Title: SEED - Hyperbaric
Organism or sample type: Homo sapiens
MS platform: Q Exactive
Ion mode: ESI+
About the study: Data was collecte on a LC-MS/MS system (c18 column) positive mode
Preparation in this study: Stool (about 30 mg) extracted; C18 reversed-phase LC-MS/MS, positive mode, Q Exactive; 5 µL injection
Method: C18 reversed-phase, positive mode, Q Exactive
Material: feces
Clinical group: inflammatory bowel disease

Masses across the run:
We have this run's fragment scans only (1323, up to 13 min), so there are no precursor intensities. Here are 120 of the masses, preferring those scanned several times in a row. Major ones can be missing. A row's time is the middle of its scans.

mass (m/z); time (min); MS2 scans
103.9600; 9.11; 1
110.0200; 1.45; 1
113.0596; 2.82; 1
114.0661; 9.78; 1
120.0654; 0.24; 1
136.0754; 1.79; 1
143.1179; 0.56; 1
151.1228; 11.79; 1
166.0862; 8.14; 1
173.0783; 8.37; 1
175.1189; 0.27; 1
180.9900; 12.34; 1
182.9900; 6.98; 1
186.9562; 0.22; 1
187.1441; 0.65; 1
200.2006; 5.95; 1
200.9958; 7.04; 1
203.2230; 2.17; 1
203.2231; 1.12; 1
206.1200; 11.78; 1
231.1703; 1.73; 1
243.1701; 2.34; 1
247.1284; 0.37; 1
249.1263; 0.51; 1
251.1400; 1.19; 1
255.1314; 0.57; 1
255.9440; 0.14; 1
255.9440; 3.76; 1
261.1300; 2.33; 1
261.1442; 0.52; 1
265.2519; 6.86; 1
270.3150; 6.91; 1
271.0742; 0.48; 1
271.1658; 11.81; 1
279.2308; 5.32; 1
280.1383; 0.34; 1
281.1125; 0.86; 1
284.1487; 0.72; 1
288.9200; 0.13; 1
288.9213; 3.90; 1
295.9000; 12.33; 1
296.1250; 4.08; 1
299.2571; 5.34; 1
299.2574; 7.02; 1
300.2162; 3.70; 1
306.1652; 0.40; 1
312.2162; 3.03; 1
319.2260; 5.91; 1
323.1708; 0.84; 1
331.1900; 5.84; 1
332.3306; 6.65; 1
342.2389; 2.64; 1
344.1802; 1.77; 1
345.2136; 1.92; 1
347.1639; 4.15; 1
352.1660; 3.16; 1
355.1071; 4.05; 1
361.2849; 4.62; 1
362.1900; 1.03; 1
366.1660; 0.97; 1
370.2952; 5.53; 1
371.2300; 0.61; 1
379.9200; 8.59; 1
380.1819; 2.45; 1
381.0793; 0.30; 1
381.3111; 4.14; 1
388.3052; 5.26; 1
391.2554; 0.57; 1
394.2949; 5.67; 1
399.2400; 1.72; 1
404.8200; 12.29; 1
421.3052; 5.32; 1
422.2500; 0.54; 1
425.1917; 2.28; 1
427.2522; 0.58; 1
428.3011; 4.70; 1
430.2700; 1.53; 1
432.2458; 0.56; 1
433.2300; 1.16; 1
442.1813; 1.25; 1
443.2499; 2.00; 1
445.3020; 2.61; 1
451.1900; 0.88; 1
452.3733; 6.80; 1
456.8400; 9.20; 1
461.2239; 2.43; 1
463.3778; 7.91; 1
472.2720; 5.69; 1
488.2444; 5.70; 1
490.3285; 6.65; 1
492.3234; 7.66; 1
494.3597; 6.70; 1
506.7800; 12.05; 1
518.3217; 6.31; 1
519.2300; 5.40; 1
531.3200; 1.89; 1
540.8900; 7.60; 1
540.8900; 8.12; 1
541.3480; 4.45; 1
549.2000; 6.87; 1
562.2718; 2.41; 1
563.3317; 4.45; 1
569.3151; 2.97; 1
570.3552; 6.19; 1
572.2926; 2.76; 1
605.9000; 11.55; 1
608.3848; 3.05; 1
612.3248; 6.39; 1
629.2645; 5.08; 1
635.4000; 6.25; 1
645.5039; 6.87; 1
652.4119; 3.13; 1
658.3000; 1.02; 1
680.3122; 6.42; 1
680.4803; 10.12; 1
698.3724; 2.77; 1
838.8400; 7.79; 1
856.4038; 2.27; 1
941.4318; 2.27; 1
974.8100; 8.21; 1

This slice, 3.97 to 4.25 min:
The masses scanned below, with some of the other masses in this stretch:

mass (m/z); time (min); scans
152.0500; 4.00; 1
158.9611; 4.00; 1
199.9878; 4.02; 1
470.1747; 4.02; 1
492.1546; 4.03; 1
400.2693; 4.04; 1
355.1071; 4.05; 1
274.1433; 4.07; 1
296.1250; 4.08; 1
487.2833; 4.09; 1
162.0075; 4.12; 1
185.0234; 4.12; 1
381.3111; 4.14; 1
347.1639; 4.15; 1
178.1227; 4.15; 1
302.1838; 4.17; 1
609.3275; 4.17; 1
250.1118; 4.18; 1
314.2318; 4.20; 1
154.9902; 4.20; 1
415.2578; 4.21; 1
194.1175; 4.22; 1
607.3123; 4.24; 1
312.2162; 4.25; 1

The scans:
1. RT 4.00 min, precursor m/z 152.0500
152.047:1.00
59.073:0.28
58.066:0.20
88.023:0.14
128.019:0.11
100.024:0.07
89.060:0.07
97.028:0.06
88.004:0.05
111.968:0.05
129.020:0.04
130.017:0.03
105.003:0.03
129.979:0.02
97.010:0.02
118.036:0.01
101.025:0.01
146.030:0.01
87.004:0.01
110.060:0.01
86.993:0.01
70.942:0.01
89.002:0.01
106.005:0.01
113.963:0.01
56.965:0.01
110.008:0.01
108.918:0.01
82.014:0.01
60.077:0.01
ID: Fragments with one fitting formula: 89.060 C4H9O2+, 58.066 C3H8N+. Commonly read as 89.060 (polyethylene glycol unit), though other structures fit.

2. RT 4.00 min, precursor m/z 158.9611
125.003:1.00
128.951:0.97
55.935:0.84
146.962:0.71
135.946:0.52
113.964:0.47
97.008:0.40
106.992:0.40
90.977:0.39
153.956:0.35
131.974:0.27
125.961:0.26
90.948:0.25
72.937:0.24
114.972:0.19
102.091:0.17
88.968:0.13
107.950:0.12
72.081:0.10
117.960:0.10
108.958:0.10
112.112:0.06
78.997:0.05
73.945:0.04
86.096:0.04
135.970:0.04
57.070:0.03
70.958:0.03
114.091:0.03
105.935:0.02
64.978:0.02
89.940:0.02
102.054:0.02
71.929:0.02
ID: Likely inorganic or metal-containing ion.

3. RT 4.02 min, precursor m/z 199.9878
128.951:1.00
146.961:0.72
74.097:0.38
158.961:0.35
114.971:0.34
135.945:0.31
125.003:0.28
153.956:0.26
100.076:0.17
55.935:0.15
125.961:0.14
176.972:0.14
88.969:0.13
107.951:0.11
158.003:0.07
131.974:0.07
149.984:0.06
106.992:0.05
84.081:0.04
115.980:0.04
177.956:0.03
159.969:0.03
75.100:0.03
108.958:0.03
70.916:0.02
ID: Likely inorganic or metal-containing ion.

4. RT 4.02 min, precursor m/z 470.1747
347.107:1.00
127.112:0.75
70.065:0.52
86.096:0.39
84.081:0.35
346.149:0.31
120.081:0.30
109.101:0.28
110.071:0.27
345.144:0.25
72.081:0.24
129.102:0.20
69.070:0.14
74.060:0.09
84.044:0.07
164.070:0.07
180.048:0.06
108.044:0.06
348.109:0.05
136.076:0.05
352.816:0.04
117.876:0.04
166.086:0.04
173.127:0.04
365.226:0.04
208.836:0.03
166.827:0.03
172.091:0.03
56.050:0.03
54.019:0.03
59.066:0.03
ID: Fragments with one fitting formula: 136.076 C8H10NO+, 129.102 C6H13N2O+, 127.112 C8H15O+, 120.081 C8H10N+, 110.071 C5H8N3+, 109.101 C8H13+, 108.044 C6H6NO+, 86.096 C5H12N+, 84.081 C5H10N+, 84.044 C4H6NO+, 74.060 C3H8NO+, 72.081 C4H10N+, 70.065 C4H8N+, 69.070 C5H9+. Commonly read as 120.081 (phenylalanine immonium), 110.071 (histidine immonium), 86.096 (leucine or isoleucine immonium), though other structures fit. Candidate ion formulas, none certain: C24H28N3O5S+, score 0.18.

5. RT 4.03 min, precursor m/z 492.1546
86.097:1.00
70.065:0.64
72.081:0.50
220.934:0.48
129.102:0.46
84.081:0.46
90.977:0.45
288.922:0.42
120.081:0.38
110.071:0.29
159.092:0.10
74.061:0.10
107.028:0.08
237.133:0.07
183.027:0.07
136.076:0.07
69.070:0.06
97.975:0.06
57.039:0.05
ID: Fragments with one fitting formula: 159.092 C10H11N2+, 136.076 C8H10NO+, 120.081 C8H10N+, 110.071 C5H8N3+, 86.097 C5H12N+, 84.081 C5H10N+, 74.061 C3H8NO+, 72.081 C4H10N+, 70.065 C4H8N+, 69.070 C5H9+. Commonly read as 120.081 (phenylalanine immonium), 110.071 (histidine immonium), 86.097 (leucine or isoleucine immonium), though other structures fit.

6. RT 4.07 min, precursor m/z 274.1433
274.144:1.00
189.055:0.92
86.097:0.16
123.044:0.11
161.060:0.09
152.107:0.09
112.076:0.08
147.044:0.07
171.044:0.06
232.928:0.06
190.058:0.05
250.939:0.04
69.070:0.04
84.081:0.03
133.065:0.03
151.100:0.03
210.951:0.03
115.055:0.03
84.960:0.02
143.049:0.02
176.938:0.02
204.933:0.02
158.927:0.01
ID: [M+H]+ of C16H19NO3; best candidate, uncertain: O=C(C=CC=Cc1ccc(O)c(O)c1)N1CCCCC1. Likely class: Piperidines.
Candidates for C16H19NO3 [M+H]+, with the chance of each: 66% O=C(C=CC=Cc1ccc(O)c(O)c1)N1CCCCC1 | 34% other
Annotated peaks: 69.070: C5H9+ | 86.097: C5H12N+ loss of C11H8O3 | 112.076: C6H10NO+ loss of C10H10O2 | 123.044: C7H7O2+ loss of C9H13NO | 147.044: C9H7O2+ loss of C7H13NO | 152.107: C9H14NO+ loss of C7H6O2 | 161.060: C10H9O2+ loss of C6H11NO | 171.044: C11H7O2+ loss of C5H13NO | 189.055: C11H9O3+ loss of C5H11N | 274.144: C16H20NO3+ precursor

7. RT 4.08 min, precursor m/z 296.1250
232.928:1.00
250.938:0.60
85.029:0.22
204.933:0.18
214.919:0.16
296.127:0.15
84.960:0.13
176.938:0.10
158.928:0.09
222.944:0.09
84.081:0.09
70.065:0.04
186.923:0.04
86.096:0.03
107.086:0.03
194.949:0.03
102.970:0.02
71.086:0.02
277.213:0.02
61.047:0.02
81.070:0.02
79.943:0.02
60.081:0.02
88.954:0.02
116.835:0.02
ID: Elutes with scan 6, and together they fit one molecule, C16H19NO3, as [M+H]+ there and [M+Na]+ here. That would make the ion C16H19NNaO3+.

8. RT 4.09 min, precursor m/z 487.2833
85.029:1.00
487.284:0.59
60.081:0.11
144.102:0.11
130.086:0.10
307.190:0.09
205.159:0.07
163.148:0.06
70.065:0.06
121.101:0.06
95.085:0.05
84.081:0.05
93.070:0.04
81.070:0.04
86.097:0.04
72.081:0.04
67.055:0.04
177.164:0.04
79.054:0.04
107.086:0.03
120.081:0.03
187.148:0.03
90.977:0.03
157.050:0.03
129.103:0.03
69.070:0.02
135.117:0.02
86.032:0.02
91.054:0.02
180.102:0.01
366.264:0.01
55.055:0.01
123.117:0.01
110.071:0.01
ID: Candidate ion formulas, none certain: C24H43N2O6S+, score 0.65. Under C24H43N2O6S+: fragments: 307.190 C18H27O4+, 205.159 C14H21O+, 163.148 C12H19+, 144.102 C7H14NO2+, 130.086 C6H12NO2+, 121.101 C9H13+, 95.085 C7H11+, 93.070 C7H9+, 86.097 C5H12N+, 85.029 C4H5O2+, 84.081 C5H10N+, 81.070 C6H9+, 70.065 C4H8N+, 60.081 C3H10N+.

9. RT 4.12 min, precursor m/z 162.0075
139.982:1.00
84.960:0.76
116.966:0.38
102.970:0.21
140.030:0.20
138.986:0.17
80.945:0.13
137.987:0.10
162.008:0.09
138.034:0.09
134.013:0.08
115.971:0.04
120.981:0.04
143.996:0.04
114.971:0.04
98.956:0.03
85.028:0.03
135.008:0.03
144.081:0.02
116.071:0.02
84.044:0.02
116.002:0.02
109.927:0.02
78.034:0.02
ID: Likely inorganic or metal-containing ion.

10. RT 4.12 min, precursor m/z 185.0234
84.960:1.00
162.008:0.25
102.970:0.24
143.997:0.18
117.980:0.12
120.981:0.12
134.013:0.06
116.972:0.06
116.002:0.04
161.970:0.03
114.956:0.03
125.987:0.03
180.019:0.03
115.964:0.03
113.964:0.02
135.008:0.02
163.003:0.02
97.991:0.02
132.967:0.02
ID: Likely calcium adduct ion: CaC5H9N2O3+.

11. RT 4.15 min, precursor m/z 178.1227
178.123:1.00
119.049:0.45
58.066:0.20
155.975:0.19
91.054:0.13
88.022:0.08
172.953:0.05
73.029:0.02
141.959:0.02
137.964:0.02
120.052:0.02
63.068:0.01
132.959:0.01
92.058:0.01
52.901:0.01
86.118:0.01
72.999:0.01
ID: Ion formula C11H16NO+; adduct and structure open. A better scan would help confirm this.
Candidates for C11H16NO [M]+, with the chance of each: 20% trimethyl(phenacyl)azanium, C[N+](C)(C)CC(=O)c1ccccc1 | 16% (3-formylphenyl)methyl-trimethylazanium, C[N+](C)(C)Cc1cccc(C=O)c1 | 15% (2-formylphenyl)methyl-trimethylazanium, C[N+](C)(C)Cc1ccccc1C=O | 3% (4-formylphenyl)methyl-trimethylazanium, C[N+](C)(C)Cc1ccc(C=O)cc1 | 46% other
Annotated peaks: 58.066: C3H8N+ loss of C8H8O | 91.054: C7H7+ loss of C4H9NO | 119.049: C8H7O+ loss of C3H9N | 178.123: C11H16NO+ precursor

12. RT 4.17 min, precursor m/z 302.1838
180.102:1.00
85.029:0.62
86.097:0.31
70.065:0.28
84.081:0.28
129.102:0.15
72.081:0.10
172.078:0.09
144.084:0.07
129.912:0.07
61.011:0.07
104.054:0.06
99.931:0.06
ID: Fragments with one fitting formula: 129.102 C6H13N2O+, 86.097 C5H12N+, 85.029 C4H5O2+, 84.081 C5H10N+, 72.081 C4H10N+, 70.065 C4H8N+. Commonly read as 86.097 (leucine or isoleucine immonium), 84.081 (lysine or pipecolate immonium), 70.065 (proline immonium), though other structures fit.

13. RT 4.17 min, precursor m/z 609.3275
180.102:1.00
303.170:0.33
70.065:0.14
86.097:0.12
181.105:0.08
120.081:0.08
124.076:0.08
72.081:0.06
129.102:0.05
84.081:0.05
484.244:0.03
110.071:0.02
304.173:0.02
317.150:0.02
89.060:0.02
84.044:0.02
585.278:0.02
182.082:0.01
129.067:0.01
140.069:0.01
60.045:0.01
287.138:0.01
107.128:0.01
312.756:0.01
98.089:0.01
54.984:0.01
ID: Ion formula probably C33H45N4O7+.
Annotated peaks: 70.065: C4H8N+ | 72.081: C4H10N+ | 84.081: C5H10N+ | 86.097: C5H12N+ | 120.081: C8H10N+ | 124.076: C7H10NO+ | 129.102: C6H13N2O+ | 180.102: C10H14NO2+ | 303.170: C17H23N2O3+

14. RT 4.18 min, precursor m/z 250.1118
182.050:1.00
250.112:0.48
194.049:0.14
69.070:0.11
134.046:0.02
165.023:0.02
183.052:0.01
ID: [M+H]+ of C11H15N5S; best candidate, uncertain: N-(3-methylbut-2-enyl)-2-methylsulfanyl-7H-purin-6-amine, CSc1nc(NCC=C(C)C)c2[nH]cnc2n1.
Candidates for C11H15N5S [M+H]+, with the chance of each: 62% N-(3-methylbut-2-enyl)-2-methylsulfanyl-7H-purin-6-amine, CSc1nc(NCC=C(C)C)c2[nH]cnc2n1 | 38% other
Annotated peaks: 69.070: C5H9+ loss of C6H7N5S | 182.050: C6H8N5S+ loss of C5H8 | 194.049: C7H8N5S+ loss of C4H8 | 250.112: C11H16N5S+ precursor

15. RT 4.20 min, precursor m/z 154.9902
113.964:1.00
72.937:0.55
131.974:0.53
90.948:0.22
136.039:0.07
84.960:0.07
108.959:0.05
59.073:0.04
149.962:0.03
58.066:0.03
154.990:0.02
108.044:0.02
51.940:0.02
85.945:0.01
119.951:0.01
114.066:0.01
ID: Likely inorganic or metal-containing ion.

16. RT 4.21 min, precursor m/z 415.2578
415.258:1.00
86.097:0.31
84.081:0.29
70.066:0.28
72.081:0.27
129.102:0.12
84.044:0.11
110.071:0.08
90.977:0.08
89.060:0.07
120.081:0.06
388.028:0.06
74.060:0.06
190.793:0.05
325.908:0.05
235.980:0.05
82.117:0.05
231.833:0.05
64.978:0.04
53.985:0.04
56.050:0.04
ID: Ion formula probably C22H36N2NaO4+. This ion alone may not settle the call.
Annotated peaks: 56.050: C3H6N+ | 70.066: C4H8N+ | 72.081: C4H10N+ | 74.060: C3H8NO+ | 84.044: C4H6NO+ | 84.081: C5H10N+ | 86.097: C5H12N+ | 120.081: C8H10N+ | 129.102: C6H13N2O+ | 415.258: C22H36N2NaO4+ precursor

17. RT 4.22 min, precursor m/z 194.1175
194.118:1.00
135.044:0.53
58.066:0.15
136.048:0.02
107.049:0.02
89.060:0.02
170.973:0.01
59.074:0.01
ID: [M]+ of C11H16NO2; best candidate, uncertain: (4-carboxyphenyl)methyl-trimethylazanium, C[N+](C)(C)Cc1ccc(C(=O)O)cc1.
Candidates for C11H16NO2 [M]+, with the chance of each: 58% (4-carboxyphenyl)methyl-trimethylazanium, C[N+](C)(C)Cc1ccc(C(=O)O)cc1 | 6% (3-carboxyphenyl)methyl-trimethylazanium, C[N+](C)(C)Cc1cccc(C(=O)O)c1 | 36% other
Annotated peaks: 58.066: C3H8N+ loss of C8H8O2 | 135.044: C8H7O2+ loss of C3H9N | 194.118: C11H16NO2+ precursor

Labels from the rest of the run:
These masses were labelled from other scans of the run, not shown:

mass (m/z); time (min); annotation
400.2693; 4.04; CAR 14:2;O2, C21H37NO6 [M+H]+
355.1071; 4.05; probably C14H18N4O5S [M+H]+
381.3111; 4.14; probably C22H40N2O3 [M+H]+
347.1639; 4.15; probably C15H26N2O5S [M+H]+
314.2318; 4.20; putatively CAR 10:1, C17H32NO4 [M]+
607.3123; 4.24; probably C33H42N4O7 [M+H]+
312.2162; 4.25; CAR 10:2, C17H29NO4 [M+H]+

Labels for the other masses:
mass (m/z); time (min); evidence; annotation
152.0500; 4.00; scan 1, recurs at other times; unknown (perhaps background, or a peak's tail)
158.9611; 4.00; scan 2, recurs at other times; probably an inorganic or metal-containing ion (perhaps background, or a peak's tail)
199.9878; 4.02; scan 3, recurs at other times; probably an inorganic or metal-containing ion (perhaps background, or a peak's tail)
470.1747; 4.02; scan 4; unknown
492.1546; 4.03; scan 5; unknown
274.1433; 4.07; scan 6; tentatively O=C(C=CC=Cc1ccc(O)c(O)c1)N1CCCCC1, C16H19NO3 [M+H]+
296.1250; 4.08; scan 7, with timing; probably [M+Na]+ of the molecule that gives 274.1433 (tentatively O=C(C=CC=Cc1ccc(O)c(O)c1)N1CCCCC1)
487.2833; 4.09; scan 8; unknown
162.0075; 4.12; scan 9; probably an inorganic or metal-containing ion
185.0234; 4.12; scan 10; probably a calcium adduct ion
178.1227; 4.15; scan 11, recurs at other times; probably C11H16NO+ (perhaps background, or a peak's tail)
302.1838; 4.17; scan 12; unknown
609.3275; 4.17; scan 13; tentatively C33H45N4O7+
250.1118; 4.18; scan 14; tentatively N-(3-methylbut-2-enyl)-2-methylsulfanyl-7H-purin-6-amine, C11H15N5S [M+H]+
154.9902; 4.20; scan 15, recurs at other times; probably an inorganic or metal-containing ion (perhaps background, or a peak's tail)
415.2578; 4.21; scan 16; tentatively C22H36N2NaO4+
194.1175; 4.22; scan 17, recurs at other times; tentatively (4-carboxyphenyl)methyl-trimethylazanium, C11H16NO2 [M]+, usually a lab contaminant (perhaps background, or a peak's tail)

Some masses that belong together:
- At 4.07 min, 2 masses probably come from one molecule, tentatively O=C(C=CC=Cc1ccc(O)c(O)c1)N1CCCCC1 (C16H19NO3): 274.1433 [M+H]+ and 296.1250 [M+Na]+.